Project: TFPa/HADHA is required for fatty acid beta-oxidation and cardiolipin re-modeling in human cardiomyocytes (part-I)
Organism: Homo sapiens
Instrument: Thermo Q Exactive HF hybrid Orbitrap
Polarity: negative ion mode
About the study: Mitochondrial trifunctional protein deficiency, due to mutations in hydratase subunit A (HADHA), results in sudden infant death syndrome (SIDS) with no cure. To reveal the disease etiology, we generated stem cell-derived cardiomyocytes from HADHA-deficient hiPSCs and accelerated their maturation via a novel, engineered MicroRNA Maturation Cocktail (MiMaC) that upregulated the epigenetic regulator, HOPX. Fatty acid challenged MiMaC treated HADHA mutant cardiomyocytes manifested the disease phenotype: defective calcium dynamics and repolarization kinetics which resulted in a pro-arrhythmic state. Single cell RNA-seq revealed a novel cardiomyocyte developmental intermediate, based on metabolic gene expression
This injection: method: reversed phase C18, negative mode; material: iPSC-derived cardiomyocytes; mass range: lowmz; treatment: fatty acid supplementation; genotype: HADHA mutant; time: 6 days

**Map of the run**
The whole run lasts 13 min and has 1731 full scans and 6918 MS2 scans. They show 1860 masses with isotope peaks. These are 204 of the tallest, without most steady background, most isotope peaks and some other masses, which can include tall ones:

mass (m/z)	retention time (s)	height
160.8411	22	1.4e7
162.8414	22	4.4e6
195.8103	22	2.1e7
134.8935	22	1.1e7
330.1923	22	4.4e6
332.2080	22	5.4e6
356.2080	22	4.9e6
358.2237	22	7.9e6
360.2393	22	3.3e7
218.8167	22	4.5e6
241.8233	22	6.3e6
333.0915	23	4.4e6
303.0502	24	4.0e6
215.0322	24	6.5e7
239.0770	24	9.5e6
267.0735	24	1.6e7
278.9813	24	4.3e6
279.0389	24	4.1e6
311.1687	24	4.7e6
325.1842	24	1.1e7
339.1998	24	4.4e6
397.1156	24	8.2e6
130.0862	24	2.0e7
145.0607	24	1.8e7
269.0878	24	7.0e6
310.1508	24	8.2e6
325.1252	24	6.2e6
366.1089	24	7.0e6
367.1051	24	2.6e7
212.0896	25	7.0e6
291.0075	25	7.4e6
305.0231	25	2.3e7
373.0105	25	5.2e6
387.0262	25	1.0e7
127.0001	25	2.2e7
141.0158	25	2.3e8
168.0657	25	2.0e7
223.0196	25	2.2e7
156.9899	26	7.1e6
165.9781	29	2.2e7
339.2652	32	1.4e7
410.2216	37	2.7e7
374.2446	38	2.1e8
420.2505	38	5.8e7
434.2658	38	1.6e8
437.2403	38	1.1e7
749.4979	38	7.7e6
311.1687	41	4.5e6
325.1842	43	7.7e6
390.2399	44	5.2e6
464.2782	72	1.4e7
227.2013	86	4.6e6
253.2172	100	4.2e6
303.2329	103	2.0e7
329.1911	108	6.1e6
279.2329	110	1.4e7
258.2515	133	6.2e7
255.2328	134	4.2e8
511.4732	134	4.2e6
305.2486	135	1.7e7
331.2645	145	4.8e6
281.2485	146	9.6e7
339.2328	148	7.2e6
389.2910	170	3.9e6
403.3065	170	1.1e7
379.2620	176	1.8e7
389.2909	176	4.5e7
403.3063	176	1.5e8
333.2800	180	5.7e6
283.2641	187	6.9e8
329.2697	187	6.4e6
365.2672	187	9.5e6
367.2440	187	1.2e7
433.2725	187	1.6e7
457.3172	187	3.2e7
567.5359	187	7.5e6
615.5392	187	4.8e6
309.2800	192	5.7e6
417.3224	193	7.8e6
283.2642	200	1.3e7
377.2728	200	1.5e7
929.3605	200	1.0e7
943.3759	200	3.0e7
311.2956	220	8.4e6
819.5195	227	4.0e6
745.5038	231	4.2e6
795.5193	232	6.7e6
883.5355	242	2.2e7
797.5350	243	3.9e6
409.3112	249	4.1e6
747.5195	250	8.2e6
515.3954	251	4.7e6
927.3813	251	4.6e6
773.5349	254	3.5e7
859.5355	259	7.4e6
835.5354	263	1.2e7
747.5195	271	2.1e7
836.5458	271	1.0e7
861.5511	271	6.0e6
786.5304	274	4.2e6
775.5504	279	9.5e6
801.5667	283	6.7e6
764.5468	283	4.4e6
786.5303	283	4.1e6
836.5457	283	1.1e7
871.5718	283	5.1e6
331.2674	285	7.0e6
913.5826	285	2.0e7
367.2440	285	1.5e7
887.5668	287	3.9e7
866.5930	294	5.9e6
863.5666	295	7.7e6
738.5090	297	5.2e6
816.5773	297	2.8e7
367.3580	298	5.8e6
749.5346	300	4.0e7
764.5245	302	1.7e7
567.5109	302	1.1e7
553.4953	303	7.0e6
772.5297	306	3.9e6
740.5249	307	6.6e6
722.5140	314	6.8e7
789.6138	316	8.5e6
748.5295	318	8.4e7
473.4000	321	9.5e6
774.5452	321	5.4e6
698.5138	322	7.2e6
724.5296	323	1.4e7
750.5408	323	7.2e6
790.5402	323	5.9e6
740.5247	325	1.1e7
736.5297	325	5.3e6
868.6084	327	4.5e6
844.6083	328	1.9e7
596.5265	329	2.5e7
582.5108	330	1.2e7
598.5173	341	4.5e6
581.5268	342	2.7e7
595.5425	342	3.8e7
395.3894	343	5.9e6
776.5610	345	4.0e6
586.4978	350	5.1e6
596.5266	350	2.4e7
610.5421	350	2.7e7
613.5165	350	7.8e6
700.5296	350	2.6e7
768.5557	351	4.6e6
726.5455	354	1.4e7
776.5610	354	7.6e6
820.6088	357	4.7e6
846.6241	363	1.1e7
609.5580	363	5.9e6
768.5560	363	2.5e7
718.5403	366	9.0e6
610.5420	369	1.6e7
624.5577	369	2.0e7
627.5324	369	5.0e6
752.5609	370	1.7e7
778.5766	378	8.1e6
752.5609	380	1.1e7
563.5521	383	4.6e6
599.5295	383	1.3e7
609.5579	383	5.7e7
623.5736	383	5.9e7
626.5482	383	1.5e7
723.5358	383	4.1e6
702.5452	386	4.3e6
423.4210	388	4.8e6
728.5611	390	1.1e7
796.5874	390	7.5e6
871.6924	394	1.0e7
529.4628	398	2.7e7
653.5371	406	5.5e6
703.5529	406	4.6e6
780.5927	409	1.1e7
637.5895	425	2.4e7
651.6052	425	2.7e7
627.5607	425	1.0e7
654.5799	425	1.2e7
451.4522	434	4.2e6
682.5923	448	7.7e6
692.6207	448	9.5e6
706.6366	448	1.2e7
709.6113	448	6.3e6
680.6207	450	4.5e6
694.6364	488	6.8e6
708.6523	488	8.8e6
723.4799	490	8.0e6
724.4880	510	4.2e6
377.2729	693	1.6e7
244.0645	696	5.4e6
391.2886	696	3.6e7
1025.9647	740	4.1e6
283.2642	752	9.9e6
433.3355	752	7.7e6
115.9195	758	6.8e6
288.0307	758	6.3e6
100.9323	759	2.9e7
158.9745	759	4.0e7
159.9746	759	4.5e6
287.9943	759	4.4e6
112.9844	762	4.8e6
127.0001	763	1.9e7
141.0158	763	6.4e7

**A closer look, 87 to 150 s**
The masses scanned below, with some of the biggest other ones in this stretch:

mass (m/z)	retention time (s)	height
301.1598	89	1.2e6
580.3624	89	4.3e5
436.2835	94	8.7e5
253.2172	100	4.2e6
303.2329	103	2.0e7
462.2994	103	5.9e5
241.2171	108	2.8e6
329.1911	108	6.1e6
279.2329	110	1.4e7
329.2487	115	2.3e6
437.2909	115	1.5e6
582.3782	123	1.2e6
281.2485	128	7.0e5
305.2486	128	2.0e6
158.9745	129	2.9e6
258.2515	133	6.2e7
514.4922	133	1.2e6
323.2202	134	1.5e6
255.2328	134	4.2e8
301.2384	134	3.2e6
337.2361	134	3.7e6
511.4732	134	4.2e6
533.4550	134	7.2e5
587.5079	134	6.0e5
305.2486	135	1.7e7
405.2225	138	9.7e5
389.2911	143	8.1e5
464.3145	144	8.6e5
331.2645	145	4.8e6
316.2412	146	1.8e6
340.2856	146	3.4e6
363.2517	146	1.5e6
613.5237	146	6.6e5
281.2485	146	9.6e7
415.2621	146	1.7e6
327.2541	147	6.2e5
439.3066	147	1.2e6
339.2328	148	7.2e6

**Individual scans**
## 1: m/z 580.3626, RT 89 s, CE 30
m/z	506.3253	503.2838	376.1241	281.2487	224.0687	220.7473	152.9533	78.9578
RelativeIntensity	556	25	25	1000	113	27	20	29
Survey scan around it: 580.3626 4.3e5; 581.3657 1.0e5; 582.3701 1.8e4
The ion is C28H55NO9P-. Likely class: Glycerophospholipids.
Peak formulas, by exact mass:
  224.0687: C7H15NO5P-
  281.2487: C18H33O2-
  506.3253: C25H49NO7P- loss of C3H6O2

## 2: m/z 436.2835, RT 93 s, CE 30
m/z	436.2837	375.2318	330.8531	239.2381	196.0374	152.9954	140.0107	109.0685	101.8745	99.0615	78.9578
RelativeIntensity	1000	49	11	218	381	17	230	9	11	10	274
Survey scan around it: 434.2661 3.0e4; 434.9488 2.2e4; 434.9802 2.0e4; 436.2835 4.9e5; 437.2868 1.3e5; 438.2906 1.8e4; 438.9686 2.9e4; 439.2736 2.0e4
The ion is C21H43NO6P-. Likely class: Glycerophospholipids.
Peak formulas, by exact mass:
  152.9954: C3H6O5P-
  196.0374: C5H11NO5P-
  239.2381: C16H31O-
  436.2837: C21H43NO6P- precursor

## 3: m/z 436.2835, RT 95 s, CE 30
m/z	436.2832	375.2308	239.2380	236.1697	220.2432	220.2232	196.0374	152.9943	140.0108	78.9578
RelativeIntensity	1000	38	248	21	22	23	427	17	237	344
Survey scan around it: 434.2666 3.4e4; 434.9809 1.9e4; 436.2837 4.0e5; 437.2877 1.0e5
The ion is C21H43NO6P-. Likely class: Glycerophospholipids.
Peak formulas, by exact mass:
  140.0108: C2H7NO4P-
  196.0374: C5H11NO5P-
  239.2380: C16H31O-
  375.2308: C19H36O5P- loss of C2H7NO
  436.2832: C21H43NO6P- precursor

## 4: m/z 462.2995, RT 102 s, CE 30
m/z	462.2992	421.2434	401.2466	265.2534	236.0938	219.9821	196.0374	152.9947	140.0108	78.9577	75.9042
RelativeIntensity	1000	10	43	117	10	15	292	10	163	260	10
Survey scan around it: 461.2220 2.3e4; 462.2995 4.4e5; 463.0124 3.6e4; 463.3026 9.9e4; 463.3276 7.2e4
The ion is C23H45NO6P-. Likely class: Glycerophospholipids.
Peak formulas, by exact mass:
  196.0374: C5H11NO5P-
  265.2534: C18H33O-
  401.2466: C21H38O5P- loss of C2H7NO
  462.2992: C23H45NO6P- precursor

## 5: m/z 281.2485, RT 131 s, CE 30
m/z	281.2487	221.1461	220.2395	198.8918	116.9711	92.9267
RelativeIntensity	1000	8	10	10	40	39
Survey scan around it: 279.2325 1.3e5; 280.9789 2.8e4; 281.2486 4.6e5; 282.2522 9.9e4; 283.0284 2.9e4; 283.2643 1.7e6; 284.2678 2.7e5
The ion is C18H33O2-. This scan alone may not settle the call.

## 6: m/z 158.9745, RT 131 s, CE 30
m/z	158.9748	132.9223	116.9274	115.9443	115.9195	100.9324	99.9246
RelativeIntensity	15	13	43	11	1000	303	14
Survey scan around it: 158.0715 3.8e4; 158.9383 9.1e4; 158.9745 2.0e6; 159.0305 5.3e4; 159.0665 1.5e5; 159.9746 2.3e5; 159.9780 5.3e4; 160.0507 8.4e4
Likely inorganic or metal-containing ion.

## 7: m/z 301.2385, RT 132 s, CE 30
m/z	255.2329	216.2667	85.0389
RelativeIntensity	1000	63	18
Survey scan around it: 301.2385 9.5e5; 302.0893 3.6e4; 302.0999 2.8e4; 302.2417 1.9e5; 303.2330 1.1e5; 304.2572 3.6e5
Ion formula probably C17H33O4-.
Peak formulas, by exact mass:
  255.2329: C16H31O2- loss of CH2O2

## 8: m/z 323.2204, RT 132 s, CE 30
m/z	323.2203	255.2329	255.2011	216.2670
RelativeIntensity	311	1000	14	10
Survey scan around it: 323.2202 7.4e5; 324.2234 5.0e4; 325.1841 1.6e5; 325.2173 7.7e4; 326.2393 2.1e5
Appears at about the same time as scan 7, and together they fit one molecule, C16H32O2, as [M+HCOO]- there and [M-H+HCOONa]- here. So this ion is probably C17H32NaO4-.
Peak formulas, by exact mass:
  255.2329: C16H31O2- loss of CHNaO2
  323.2203: C17H32NaO4- precursor

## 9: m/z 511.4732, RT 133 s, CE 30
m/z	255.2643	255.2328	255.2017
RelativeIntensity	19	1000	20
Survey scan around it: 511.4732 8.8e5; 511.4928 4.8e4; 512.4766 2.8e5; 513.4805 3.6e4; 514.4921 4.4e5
Appears at about the same time as scan 7, and the two masses fit one molecule, C16H32O2, as [M+HCOO]- there and [2M-H]- here. So this ion is probably C32H63O4-.
Peak formulas, by exact mass:
  255.2328: C16H31O2-

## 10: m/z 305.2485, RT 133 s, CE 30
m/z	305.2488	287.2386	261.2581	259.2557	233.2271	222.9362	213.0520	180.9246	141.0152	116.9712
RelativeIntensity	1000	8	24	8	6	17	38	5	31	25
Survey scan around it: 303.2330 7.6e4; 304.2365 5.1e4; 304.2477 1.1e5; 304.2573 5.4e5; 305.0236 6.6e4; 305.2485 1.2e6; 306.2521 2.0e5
The ion is C20H33O2-.

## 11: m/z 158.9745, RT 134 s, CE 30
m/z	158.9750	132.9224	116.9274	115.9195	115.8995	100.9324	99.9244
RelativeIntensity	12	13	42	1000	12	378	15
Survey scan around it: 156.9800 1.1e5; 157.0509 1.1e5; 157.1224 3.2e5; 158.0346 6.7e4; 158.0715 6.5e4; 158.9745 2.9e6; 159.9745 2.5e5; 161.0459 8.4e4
Likely inorganic or metal-containing ion.

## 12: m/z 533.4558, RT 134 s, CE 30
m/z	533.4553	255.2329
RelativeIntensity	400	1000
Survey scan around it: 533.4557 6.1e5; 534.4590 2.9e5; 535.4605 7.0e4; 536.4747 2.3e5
Appears at about the same time as scan 7, and the two masses fit one molecule, C16H32O2, as [M+HCOO]- there and [2M+Na-2H]- here. So this ion is probably C32H62NaO4-.
Peak formulas, by exact mass:
  255.2329: C16H31O2-
  533.4553: C32H62NaO4- precursor

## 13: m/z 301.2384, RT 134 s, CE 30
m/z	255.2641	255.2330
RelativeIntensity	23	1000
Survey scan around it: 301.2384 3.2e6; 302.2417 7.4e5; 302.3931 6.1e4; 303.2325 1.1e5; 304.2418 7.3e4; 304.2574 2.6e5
Appears at about the same time as scan 8, and together they fit one molecule, C17H34O4, as [M+Na-2H]- there and [M-H]- here. That would make the ion C17H33O4-.
Peak formulas, by exact mass:
  255.2330: C16H31O2- loss of CH2O2

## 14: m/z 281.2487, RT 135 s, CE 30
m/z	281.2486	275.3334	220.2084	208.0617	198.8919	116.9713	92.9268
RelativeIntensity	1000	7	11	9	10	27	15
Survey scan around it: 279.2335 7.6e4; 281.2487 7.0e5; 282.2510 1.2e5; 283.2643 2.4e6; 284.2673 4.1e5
Ion formula probably C18H33O2-.

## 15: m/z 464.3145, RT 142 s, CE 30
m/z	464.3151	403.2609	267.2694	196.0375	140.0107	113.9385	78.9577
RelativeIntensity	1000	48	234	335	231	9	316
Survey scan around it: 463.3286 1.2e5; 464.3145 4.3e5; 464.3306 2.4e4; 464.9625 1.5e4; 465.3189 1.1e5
The ion is C23H47NO6P-. Likely class: Glycerophospholipids.
Peak formulas, by exact mass:
  196.0375: C5H11NO5P-
  267.2694: C18H35O-
  403.2609: C21H40O5P- loss of C2H7NO
  464.3151: C23H47NO6P- precursor

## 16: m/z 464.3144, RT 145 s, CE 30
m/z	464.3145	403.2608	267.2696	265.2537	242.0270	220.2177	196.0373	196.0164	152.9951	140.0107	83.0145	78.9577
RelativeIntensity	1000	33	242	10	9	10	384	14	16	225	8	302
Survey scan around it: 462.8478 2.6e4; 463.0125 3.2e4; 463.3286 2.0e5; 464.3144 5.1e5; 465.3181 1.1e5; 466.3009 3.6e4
The ion is C23H47NO6P-. Likely class: Glycerophospholipids.
Peak formulas, by exact mass:
  152.9951: C3H6O5P-
  196.0373: C5H11NO5P-
  267.2696: C18H35O-
  403.2608: C21H40O5P- loss of C2H7NO
  464.3145: C23H47NO6P- precursor

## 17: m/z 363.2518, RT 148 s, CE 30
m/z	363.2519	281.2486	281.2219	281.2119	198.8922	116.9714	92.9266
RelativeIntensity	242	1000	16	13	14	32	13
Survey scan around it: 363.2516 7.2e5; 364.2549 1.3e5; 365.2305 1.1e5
C20H34F3O2- fits the precursor's mass; [M-H]- of C20H35F3O2. Structure not assigned.
Peak formulas, by exact mass:
  281.2486: C18H33O2- loss of C2HF3
  363.2519: C20H34F3O2- precursor

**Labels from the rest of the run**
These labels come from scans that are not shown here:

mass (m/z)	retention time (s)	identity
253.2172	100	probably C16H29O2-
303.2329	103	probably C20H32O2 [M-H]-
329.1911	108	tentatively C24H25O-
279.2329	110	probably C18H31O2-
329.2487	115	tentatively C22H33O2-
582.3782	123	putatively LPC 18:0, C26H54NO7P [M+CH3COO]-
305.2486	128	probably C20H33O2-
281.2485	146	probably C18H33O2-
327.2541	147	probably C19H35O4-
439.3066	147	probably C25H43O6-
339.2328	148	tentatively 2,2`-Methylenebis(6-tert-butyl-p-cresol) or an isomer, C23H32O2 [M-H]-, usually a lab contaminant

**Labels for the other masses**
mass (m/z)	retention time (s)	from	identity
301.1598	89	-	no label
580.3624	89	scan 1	C28H55NO9P-
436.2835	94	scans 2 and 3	C21H43NO6P-
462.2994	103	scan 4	C23H45NO6P-
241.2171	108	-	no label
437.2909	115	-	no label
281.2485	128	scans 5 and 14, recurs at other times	probably C18H33O2- (perhaps background, or a peak's tail)
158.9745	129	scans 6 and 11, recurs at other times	probably an inorganic or metal-containing ion (perhaps background, or a peak's tail)
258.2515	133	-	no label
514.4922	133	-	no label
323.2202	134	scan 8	probably C17H34O4 [M+Na-2H]-
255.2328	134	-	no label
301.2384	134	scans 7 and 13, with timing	probably [M-H]- of the molecule that gives 323.2202 (C17H34O4)
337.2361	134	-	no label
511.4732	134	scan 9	tentatively C32H63O4-
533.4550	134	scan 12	probably C32H62NaO4-
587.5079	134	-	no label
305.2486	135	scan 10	probably C20H33O2-
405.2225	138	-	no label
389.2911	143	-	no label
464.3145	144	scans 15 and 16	C23H47NO6P-
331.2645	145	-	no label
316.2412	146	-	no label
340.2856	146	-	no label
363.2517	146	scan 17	probably C20H35F3O2 [M-H]-
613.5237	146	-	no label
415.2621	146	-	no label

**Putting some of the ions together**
- At 134 s, 2 masses probably come from one molecule, C17H34O4: 323.2202 [M+Na-2H]- and 301.2384 [M-H]-.